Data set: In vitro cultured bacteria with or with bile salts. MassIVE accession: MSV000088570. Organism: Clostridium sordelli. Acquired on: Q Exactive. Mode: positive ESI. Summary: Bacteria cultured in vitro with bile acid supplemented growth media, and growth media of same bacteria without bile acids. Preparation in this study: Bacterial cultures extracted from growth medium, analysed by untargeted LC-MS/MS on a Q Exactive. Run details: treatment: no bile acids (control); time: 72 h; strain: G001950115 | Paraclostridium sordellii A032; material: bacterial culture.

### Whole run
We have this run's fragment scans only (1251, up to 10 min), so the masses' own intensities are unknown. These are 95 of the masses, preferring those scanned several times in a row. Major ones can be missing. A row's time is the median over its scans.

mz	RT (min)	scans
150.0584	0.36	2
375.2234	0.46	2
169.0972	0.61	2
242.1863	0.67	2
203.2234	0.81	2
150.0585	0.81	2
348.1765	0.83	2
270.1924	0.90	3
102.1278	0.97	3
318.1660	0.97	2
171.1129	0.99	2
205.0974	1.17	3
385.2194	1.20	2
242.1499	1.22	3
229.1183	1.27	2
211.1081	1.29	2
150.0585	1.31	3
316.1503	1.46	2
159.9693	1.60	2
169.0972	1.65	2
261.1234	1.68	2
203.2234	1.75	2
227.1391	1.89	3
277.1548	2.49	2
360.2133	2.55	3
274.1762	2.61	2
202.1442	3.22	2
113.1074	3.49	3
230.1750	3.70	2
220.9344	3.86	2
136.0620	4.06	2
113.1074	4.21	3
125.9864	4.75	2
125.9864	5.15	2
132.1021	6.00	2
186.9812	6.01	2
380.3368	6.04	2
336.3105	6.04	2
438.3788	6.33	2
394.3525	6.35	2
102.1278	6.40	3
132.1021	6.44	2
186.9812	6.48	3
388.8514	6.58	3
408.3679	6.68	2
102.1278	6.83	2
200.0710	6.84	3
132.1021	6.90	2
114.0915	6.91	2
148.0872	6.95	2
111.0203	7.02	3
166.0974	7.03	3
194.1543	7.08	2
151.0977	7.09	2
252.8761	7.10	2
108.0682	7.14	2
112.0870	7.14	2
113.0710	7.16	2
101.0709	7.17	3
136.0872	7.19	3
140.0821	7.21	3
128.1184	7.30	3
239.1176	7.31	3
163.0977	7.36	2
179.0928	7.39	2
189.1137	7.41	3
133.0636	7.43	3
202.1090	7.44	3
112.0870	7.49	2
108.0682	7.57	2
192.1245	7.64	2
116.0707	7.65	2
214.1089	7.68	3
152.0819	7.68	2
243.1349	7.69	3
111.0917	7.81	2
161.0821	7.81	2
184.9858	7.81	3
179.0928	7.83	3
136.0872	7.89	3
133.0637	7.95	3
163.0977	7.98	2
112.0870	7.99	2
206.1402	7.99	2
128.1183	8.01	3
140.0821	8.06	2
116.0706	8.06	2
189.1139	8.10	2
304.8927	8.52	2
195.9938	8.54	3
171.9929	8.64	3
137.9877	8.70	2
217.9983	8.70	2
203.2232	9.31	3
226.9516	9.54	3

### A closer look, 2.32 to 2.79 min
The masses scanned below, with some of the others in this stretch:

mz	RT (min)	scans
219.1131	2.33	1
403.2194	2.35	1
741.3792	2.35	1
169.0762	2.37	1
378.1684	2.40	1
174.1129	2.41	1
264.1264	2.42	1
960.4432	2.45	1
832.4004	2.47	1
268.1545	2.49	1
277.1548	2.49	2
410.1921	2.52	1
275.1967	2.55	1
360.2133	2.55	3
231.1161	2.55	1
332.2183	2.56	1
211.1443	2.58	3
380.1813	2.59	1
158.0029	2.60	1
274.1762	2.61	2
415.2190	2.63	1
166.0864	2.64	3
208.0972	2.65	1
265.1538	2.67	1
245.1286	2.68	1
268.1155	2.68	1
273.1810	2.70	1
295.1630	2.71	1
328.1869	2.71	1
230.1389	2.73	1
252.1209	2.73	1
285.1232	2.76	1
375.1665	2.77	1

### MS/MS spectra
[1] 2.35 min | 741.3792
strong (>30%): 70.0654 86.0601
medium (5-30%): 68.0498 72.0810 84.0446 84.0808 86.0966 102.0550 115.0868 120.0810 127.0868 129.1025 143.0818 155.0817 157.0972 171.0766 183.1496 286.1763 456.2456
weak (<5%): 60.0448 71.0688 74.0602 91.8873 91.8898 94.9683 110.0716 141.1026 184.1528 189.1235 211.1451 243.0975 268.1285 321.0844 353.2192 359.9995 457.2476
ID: Ion formula probably C32H53N8O12+. Another ion of the same compound would help confirm this. Estimated probability 0.51.
Annotated peaks: 268.1285 C12H18N3O4+; 243.0975 C10H15N2O5+; 211.1451 C11H19N2O2+; 183.1496 C10H19N2O+; 171.0766 C7H11N2O3+; 157.0972 C7H13N2O2+; 155.0817 C7H11N2O2+; 143.0818 C6H11N2O2+; 129.1025 C6H13N2O+; 127.0868 C6H11N2O+; 120.0810 C8H10N+; 115.0868 C5H11N2O+; 110.0716 C5H8N3+; 102.0550 C4H8NO2+; 86.0966 C5H12N+; 86.0601 C4H8NO+; 84.0808 C5H10N+; 84.0446 C4H6NO+; 72.0810 C4H10N+; 70.0654 C4H8N+; 68.0498 C4H6N+

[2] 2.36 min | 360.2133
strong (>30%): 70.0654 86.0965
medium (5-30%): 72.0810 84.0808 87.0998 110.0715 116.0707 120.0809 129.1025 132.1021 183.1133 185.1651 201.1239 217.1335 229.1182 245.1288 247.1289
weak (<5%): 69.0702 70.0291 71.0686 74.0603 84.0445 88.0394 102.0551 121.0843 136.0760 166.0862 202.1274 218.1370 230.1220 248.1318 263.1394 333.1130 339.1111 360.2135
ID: Likely formula C16H29N3O6 ([M+H]+, ion C16H30N3O6+). Estimated probability 0.97.
Chance of each structure for C16H29N3O6 [M+H]+: Ile-Asp-Ile, CCC(C)C(N)C(=O)NC(CC(=O)O)C(=O)NC(C(=O)O)C(C)CC (0.11); Leu-Asp-Leu, CC(C)CC(N)C(=O)NC(CC(=O)O)C(=O)NC(CC(C)C)C(=O)O (0.08); Leu-Asp-Ile, CCC(C)C(NC(=O)C(CC(=O)O)NC(=O)C(N)CC(C)C)C(=O)O (0.07); Ile-Asp-Leu, CCC(C)C(N)C(=O)NC(CC(=O)O)C(=O)NC(CC(C)C)C(=O)O (0.06); not listed (0.68)
Annotated peaks: 360.2135 C16H30N3O6+ precursor; 247.1289 C10H19N2O5+; 245.1288 C14H17N2O2+; 229.1182 C10H17N2O4+; 217.1335 C13H17N2O+; 201.1239 C9H17N2O3+; 185.1651 C10H21N2O+; 183.1133 C9H15N2O2+; 132.1021 C6H14NO2+; 129.1025 C6H13N2O+; 120.0809 C8H10N+; 116.0707 C5H10NO2+; 110.0715 C5H8N3+; 86.0965 C5H12N+; 84.0808 C5H10N+; 84.0445 C4H6NO+; 72.0810 C4H10N+; 70.0654 C4H8N+

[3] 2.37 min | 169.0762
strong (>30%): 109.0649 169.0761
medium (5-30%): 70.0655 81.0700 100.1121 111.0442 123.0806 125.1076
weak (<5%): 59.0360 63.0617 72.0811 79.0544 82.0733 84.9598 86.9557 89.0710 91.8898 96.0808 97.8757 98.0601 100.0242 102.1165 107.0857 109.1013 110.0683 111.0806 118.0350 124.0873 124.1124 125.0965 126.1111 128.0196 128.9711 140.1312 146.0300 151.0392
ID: Low-mass fragments fit 107.0857 C8H11+, 81.0700 C6H9+, 79.0544 C6H7+.

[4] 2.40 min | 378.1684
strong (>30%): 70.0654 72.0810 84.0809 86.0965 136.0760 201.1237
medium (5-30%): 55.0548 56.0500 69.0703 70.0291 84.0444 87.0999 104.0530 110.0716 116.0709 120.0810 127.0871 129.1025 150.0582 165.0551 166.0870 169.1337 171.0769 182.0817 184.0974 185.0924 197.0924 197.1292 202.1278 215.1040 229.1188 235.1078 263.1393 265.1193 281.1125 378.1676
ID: Likely formula C15H27N3O6S ([M+H]+, ion C15H28N3O6S+). Estimated probability 0.95.
Chance of each structure for C15H27N3O6S [M+H]+: Ile-Asp-Met, CCC(C)C(N)C(=O)NC(CC(=O)O)C(=O)NC(CCSC)C(=O)O (0.07); Leu-Asp-Met, CSCCC(NC(=O)C(CC(=O)O)NC(=O)C(N)CC(C)C)C(=O)O (0.04); not listed (0.89)
Annotated peaks: 378.1676 C15H28N3O6S+ precursor; 281.1125 C13H17N2O5+; 265.1193 C13H17N2O4+; 263.1393 C14H19N2O3+; 235.1078 C12H15N2O3+; 229.1188 C10H17N2O4+; 201.1237 C9H17N2O3+; 197.1292 C10H17N2O2+; 197.0924 C9H13N2O3+; 185.0924 C8H13N2O3+; 184.0974 C9H14NO3+; 182.0817 C9H12NO3+; 171.0769 C7H11N2O3+; 169.1337 C9H17N2O+; 166.0870 C9H12NO2+; 165.0551 C9H9O3+; 150.0582 C5H12NO2S+; 136.0760 C8H10NO+; 129.1025 C6H13N2O+; 127.0871 C6H11N2O+; 120.0810 C8H10N+; 116.0709 C5H10NO2+; 110.0716 C5H8N3+; 104.0530 C4H10NS+; 86.0965 C5H12N+; 84.0809 C5H10N+; 84.0444 C4H6NO+; 72.0810 C4H10N+; 70.0654 C4H8N+; 70.0291 C3H4NO+; 69.0703 C5H9+; 56.0500 C3H6N+; 55.0548 C4H7+

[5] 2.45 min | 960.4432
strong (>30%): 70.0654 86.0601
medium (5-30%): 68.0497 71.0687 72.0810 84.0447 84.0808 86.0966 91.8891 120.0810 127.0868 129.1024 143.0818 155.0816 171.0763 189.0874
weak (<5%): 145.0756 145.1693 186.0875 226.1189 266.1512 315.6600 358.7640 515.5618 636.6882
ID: Low-mass fragments fit 171.0763 C7H11N2O3+, 155.0816 C7H11N2O2+, 143.0818 C6H11N2O2+, 129.1024 C6H13N2O+, 127.0868 C6H11N2O+, 120.0810 C8H10N+, 86.0966 C5H12N+, 86.0601 C4H8NO+, 84.0808 C5H10N+, 84.0447 C4H6NO+, 72.0810 C4H10N+, 70.0654 C4H8N+, 68.0497 C4H6N+.

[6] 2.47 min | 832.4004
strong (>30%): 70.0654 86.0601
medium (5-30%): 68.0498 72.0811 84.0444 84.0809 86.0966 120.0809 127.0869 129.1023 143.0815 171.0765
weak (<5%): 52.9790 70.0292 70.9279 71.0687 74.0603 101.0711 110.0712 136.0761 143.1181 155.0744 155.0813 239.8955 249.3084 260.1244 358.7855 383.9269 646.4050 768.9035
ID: Low-mass fragments fit 171.0765 C7H11N2O3+, 143.0815 C6H11N2O2+, 129.1023 C6H13N2O+, 127.0869 C6H11N2O+, 120.0809 C8H10N+, 86.0966 C5H12N+, 86.0601 C4H8NO+, 84.0809 C5H10N+, 84.0444 C4H6NO+, 72.0811 C4H10N+, 70.0654 C4H8N+, 68.0498 C4H6N+.

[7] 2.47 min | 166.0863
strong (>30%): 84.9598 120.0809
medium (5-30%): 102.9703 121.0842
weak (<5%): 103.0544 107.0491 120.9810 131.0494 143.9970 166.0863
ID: [M+H]+ of C9H11NO2; best candidate, uncertain: Phenylalanine, NC(Cc1ccccc1)C(=O)O. Estimated probability 0.50.
Chance of each structure for C9H11NO2 [M+H]+: Phenylalanine, NC(Cc1ccccc1)C(=O)O (0.50); not listed (0.50)
Annotated peaks: 166.0863 C9H12NO2+ precursor; 120.0809 C8H10N+ loss of CH2O2

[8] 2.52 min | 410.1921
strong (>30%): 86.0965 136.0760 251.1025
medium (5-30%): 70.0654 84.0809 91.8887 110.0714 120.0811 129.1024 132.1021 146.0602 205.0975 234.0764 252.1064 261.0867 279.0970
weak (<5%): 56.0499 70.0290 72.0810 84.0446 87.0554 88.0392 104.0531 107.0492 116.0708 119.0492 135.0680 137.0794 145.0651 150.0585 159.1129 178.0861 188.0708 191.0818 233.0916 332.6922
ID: Likely formula C19H27N3O7 ([M+H]+, ion C19H28N3O7+). Estimated probability 0.94. Class: Polypeptides.
Chance of each structure for C19H27N3O7 [M+H]+: Asp-Tyr-Leu, CC(C)CC(NC(=O)C(Cc1ccc(O)cc1)NC(=O)C(N)CC(=O)O)C(=O)O (0.27); Asp-Tyr-Ile, CCC(C)C(NC(=O)C(Cc1ccc(O)cc1)NC(=O)C(N)CC(=O)O)C(=O)O (0.17); not listed (0.56)
Annotated peaks: 279.0970 C13H15N2O5+; 261.0867 C13H13N2O4+; 251.1025 C12H15N2O4+; 234.0764 C12H12NO4+; 205.0975 C11H13N2O2+; 146.0602 C9H8NO+; 136.0760 C8H10NO+; 132.1021 C6H14NO2+; 129.1024 C6H13N2O+; 120.0811 C8H10N+; 116.0708 C5H10NO2+; 110.0714 C5H8N3+; 107.0492 C7H7O+; 86.0965 C5H12N+; 84.0809 C5H10N+; 72.0810 C4H10N+; 70.0654 C4H8N+; 70.0290 C3H4NO+

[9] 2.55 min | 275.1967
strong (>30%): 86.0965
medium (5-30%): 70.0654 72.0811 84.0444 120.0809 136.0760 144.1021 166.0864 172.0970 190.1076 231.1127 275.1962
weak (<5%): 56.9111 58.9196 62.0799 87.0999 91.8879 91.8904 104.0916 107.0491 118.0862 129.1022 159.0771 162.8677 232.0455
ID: Likely formula C13H26N2O4 ([M+H]+, ion C13H27N2O4+). Estimated probability 0.70.
Annotated peaks: 275.1962 C13H27N2O4+ precursor; 190.1076 C8H16NO4+ loss of C5H11N; 172.0970 C8H14NO3+; 159.0771 C6H11N2O3+; 144.1021 C7H14NO2+; 136.0760 C8H10NO+; 120.0809 C8H10N+; 107.0491 C7H7O+; 86.0965 C5H12N+; 84.0444 C4H6NO+; 72.0811 C4H10N+; 70.0654 C4H8N+

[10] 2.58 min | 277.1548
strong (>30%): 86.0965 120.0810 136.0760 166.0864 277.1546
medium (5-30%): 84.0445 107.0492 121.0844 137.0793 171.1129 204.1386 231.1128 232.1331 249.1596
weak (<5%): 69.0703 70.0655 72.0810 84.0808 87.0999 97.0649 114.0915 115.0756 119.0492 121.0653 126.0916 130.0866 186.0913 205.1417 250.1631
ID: The ion is C15H21N2O3+. Estimated probability 1.00. Class: Carboxylic acids and derivatives.
Annotated peaks: 277.1546 C15H21N2O3+ precursor; 249.1596 C14H21N2O2+ loss of CO; 232.1331 C14H18NO2+ loss of CH3NO; 231.1128 C13H15N2O2+ loss of C2H6O; 204.1386 C13H18NO+ loss of C2H3NO2; 171.1129 C8H15N2O2+; 166.0864 C9H12NO2+; 136.0760 C8H10NO+; 120.0810 C8H10N+; 114.0915 C6H12NO+; 107.0492 C7H7O+; 86.0965 C5H12N+; 84.0445 C4H6NO+; 72.0810 C4H10N+

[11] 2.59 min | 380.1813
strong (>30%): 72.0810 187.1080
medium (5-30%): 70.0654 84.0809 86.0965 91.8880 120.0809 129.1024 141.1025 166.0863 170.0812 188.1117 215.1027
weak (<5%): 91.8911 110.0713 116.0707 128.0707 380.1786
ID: [M+H]+ of C18H25N3O6; a weak lead is Asp-Val-Phe, CC(C)C(NC(=O)C(N)CC(=O)O)C(=O)NC(Cc1ccccc1)C(=O)O or something close to it. Estimated probability 0.65. Class: Polypeptides.
Annotated peaks: 380.1786 C18H26N3O6+ precursor; 215.1027 C9H15N2O4+; 187.1080 C8H15N2O3+; 170.0812 C8H12NO3+; 166.0863 C9H12NO2+; 141.1025 C7H13N2O+; 129.1024 C6H13N2O+; 120.0809 C8H10N+; 86.0965 C5H12N+; 84.0809 C5H10N+; 72.0810 C4H10N+; 70.0654 C4H8N+

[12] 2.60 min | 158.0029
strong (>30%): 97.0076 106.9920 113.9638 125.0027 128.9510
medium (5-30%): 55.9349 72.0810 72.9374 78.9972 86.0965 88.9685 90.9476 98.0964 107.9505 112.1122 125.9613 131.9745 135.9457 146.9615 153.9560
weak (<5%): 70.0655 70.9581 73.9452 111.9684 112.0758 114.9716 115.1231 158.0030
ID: No confident match or formula.

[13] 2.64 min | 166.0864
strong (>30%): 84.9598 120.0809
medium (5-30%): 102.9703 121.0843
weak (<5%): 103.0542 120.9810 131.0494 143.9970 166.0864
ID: The ion is C9H12NO2+. May be an in-source fragment. Estimated probability 1.00.
Annotated peaks: 166.0864 C9H12NO2+ precursor; 120.0809 C8H10N+ loss of CH2O2

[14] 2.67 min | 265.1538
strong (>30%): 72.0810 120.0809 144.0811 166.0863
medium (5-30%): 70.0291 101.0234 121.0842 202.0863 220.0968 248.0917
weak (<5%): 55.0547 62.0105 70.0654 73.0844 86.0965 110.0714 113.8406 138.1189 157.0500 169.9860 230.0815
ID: [M+H]+ of C14H20N2O3; a weak lead is Valylphenylalanine, CC(C)C(N)C(=O)NC(Cc1ccccc1)C(=O)O or something close to it. Estimated probability 0.59. Class: Carboxylic acids and derivatives.
Chance of each structure for C14H20N2O3 [M+H]+: Valylphenylalanine, CC(C)C(N)C(=O)NC(Cc1ccccc1)C(=O)O (0.19); not listed (0.81)
Annotated peaks: 220.0968 C12H14NO3+ loss of C2H7N; 202.0863 C12H12NO2+; 166.0863 C9H12NO2+ loss of C5H9NO; 144.0811 C10H10N+; 120.0809 C8H10N+; 101.0234 C4H5O3+; 72.0810 C4H10N+; 70.0654 C4H8N+; 70.0291 C3H4NO+; 55.0547 C4H7+

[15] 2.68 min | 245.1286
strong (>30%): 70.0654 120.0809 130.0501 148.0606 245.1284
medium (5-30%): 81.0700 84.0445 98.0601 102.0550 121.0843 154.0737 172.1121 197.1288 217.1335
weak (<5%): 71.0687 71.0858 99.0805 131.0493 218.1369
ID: Likely cyclo(L-Phe-D-Pro), O=C1NC(Cc2ccccc2)C(=O)N2CCCC12 or a close isomer (C14H16N2O2, [M+H]+). Estimated probability 0.77. Class: Carboxylic acids and derivatives.
Annotated peaks: 245.1284 C14H17N2O2+ precursor; 217.1335 C13H17N2O+ loss of CO; 172.1121 C12H14N+ loss of C2H3NO2; 154.0737 C7H10N2O2+•; 120.0809 C8H10N+; 102.0550 C4H8NO2+; 99.0805 C6H11O+; 98.0601 C5H8NO+; 84.0445 C4H6NO+; 81.0700 C6H9+; 70.0654 C4H8N+

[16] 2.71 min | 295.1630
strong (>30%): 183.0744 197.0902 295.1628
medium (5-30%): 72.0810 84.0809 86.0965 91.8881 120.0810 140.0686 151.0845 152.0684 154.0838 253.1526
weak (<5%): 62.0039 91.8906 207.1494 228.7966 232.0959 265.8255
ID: Ion formula probably C13H24N2NaO4+. Estimated probability 0.76.
Annotated peaks: 295.1628 C13H24N2NaO4+ precursor; 253.1526 C11H22N2NaO3+ loss of C2H2O; 207.1494 C12H19N2O+; 197.0902 C7H14N2NaO3+ loss of C6H10O; 183.0744 C6H12N2NaO3+; 154.0838 C6H13NNaO2+; 152.0684 C6H11NNaO2+; 151.0845 C6H12N2NaO+; 140.0686 C5H11NNaO2+; 120.0810 C8H10N+; 86.0965 C5H12N+; 84.0809 C5H10N+; 72.0810 C4H10N+

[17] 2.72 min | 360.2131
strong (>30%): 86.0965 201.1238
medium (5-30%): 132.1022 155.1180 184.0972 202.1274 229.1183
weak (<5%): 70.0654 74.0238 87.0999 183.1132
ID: [M+H]+ of C16H29N3O6; a weak lead is Asp-Ile-Ile, CCC(C)C(NC(=O)C(NC(=O)C(N)CC(=O)O)C(C)CC)C(=O)O or something close to it. Estimated probability 0.51.
Annotated peaks: 229.1183 C10H17N2O4+; 201.1238 C9H17N2O3+; 184.0972 C9H14NO3+; 183.1132 C9H15N2O2+; 155.1180 C8H15N2O+; 132.1022 C6H14NO2+; 86.0965 C5H12N+

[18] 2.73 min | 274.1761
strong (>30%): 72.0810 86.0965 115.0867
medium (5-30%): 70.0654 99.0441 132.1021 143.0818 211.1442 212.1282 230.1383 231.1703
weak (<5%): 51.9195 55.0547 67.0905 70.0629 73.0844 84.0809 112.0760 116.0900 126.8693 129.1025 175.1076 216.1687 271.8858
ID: Likely formula C12H23N3O4 ([M+H]+, ion C12H24N3O4+). Estimated probability 0.95.
Annotated peaks: 231.1703 C11H23N2O3+ loss of HNCO; 230.1383 C11H20NO4+ loss of CH4N2; 212.1282 C11H18NO3+ loss of CH6N2O; 211.1442 C11H19N2O2+ loss of CH5NO2; 143.0818 C6H11N2O2+; 132.1021 C6H14NO2+; 129.1025 C6H13N2O+; 115.0867 C5H11N2O+; 112.0760 C6H10NO+; 99.0441 C5H7O2+; 86.0965 C5H12N+; 72.0810 C4H10N+; 70.0654 C4H8N+; 55.0547 C4H7+

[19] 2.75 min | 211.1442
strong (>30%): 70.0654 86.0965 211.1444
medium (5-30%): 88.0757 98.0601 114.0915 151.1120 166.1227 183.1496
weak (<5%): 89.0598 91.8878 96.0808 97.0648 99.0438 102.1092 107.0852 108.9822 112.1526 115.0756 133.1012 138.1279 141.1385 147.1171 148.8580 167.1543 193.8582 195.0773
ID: Formula C11H18N2O2, ion [M+H]+. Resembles Cyclo(proline-leucine) (CC(C)CC1NC(=O)C2CCCN2C1=O) but not peak for peak; possibly an isomer. Compound class: Organic acids and derivatives / Carboxylic acids and derivatives.
Annotated peaks: 211.1444 C11H19N2O2+ precursor; 183.1496 C10H19N2O+ loss of CO; 167.1543 C10H19N2+ loss of CO2; 138.1279 C9H16N+ loss of C2H3NO2; 114.0915 C6H12NO+ loss of C5H7NO; 98.0601 C5H8NO+; 86.0965 C5H12N+; 70.0654 C4H8N+

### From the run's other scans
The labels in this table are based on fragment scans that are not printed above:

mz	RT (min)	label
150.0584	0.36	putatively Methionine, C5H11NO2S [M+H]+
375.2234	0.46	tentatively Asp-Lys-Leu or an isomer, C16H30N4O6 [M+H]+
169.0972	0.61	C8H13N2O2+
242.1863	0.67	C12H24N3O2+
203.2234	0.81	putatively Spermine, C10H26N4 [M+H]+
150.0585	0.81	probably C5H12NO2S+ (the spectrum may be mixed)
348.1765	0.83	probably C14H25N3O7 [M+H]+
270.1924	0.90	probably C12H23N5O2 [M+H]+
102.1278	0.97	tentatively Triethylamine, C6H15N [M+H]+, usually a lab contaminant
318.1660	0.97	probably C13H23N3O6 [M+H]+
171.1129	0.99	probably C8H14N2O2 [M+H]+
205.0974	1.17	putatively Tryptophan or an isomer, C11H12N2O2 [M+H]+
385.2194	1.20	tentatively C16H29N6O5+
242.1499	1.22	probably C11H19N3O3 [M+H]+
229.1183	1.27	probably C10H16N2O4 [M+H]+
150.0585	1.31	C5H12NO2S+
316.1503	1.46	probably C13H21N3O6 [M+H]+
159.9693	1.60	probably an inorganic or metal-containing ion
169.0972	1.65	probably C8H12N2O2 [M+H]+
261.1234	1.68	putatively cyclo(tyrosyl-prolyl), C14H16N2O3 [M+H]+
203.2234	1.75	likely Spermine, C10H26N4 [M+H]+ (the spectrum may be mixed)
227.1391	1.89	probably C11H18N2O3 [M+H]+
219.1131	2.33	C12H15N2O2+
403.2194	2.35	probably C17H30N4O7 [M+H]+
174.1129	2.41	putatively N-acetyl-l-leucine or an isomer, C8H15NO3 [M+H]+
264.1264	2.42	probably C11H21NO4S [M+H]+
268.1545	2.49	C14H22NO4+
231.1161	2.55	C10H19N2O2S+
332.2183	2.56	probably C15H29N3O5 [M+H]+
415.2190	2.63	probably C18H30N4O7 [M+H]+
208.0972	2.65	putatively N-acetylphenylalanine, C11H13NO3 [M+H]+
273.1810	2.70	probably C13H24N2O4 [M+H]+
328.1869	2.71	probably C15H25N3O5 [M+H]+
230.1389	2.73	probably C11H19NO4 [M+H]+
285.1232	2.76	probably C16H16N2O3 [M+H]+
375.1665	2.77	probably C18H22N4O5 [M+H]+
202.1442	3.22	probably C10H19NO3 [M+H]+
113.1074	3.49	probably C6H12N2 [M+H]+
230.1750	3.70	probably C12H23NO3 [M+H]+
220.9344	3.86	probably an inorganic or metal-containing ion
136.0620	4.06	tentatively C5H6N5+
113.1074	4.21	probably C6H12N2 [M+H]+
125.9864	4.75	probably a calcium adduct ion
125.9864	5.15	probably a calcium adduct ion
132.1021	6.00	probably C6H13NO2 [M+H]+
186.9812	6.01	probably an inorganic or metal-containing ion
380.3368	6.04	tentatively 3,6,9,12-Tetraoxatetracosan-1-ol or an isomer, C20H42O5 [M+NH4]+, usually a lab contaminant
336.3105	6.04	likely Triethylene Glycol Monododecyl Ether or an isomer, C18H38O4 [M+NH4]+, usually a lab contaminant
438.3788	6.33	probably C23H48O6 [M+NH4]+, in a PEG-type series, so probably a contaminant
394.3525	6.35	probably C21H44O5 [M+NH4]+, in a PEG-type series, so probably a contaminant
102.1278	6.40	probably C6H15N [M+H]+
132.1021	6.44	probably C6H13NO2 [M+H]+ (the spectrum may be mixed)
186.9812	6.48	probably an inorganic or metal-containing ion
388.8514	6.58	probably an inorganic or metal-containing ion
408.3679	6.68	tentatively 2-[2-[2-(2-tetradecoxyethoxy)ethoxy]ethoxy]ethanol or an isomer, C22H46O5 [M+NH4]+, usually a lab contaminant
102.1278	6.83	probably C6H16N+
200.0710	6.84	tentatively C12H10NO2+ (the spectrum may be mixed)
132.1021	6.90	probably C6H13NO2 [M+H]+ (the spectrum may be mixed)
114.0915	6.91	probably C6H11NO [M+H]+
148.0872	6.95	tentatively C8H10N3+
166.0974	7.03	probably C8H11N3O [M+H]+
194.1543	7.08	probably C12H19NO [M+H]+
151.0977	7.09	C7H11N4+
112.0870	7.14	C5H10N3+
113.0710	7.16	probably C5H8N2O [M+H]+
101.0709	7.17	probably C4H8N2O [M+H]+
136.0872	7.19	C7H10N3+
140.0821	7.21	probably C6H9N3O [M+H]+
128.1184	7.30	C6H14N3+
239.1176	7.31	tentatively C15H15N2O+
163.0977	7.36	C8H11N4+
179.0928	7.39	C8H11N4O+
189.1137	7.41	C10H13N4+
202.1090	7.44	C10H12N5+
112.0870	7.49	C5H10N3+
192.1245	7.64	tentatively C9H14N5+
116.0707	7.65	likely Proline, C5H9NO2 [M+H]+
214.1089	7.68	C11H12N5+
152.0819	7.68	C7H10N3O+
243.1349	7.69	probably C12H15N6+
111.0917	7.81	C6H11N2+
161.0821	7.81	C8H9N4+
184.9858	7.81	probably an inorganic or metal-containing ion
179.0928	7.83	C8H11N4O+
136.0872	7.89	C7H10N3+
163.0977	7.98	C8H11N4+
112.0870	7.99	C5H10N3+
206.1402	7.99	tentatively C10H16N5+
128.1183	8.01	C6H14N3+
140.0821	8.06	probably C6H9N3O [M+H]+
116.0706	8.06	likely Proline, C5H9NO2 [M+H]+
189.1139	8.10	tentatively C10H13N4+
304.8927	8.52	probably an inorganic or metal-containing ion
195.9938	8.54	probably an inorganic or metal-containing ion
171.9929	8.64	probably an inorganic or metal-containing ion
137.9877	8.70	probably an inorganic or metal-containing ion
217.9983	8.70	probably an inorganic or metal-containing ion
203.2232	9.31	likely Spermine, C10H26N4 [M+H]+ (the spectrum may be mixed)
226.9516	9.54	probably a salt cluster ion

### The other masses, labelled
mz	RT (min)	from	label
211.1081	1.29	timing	probably [M+H-H2O]+ of the molecule that gives 229.1183 (C10H16N2O4)
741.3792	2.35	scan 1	tentatively C32H53N8O12+
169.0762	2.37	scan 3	unassigned
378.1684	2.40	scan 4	probably C15H27N3O6S [M+H]+
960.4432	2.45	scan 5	unassigned
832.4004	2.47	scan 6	unassigned
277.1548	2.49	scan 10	C15H21N2O3+
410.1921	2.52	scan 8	probably C19H27N3O7 [M+H]+
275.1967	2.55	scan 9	probably C13H26N2O4 [M+H]+
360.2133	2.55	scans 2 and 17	tentatively Asp-Ile-Ile or an isomer, C16H29N3O6 [M+H]+
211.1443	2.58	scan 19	tentatively Cyclo(proline-leucine) or an isomer, C11H18N2O2 [M+H]+
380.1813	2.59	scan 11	tentatively Asp-Val-Phe or an isomer, C18H25N3O6 [M+H]+
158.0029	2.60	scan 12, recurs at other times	unassigned (perhaps background, or a peak's tail)
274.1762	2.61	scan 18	probably C12H23N3O4 [M+H]+
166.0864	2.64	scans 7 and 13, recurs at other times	tentatively Phenylalanine, C9H11NO2 [M+H]+ (perhaps background, or a peak's tail)
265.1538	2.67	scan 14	tentatively Valylphenylalanine or an isomer, C14H20N2O3 [M+H]+
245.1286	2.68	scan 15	likely cyclo(L-Phe-D-Pro) or an isomer, C14H16N2O2 [M+H]+
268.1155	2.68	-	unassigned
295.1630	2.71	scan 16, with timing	probably [M+Na]+ of the molecule that gives 273.1810 (C13H24N2O4)
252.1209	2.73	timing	probably [M+Na]+ of the molecule that gives 230.1389 (C11H19NO4)
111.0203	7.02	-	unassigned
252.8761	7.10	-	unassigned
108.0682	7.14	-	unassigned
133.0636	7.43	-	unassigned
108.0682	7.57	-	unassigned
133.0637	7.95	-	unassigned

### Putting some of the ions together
- At 1.27 min, 2 masses probably come from one molecule, C10H16N2O4: 229.1183 [M+H]+ and 211.1081 [M+H-H2O]+.
- At 2.70 min, 2 masses probably come from one molecule, C13H24N2O4: 273.1810 [M+H]+ and 295.1630 [M+Na]+.
- At 2.73 min, 2 masses probably come from one molecule, C11H19NO4: 230.1389 [M+H]+ and 252.1209 [M+Na]+.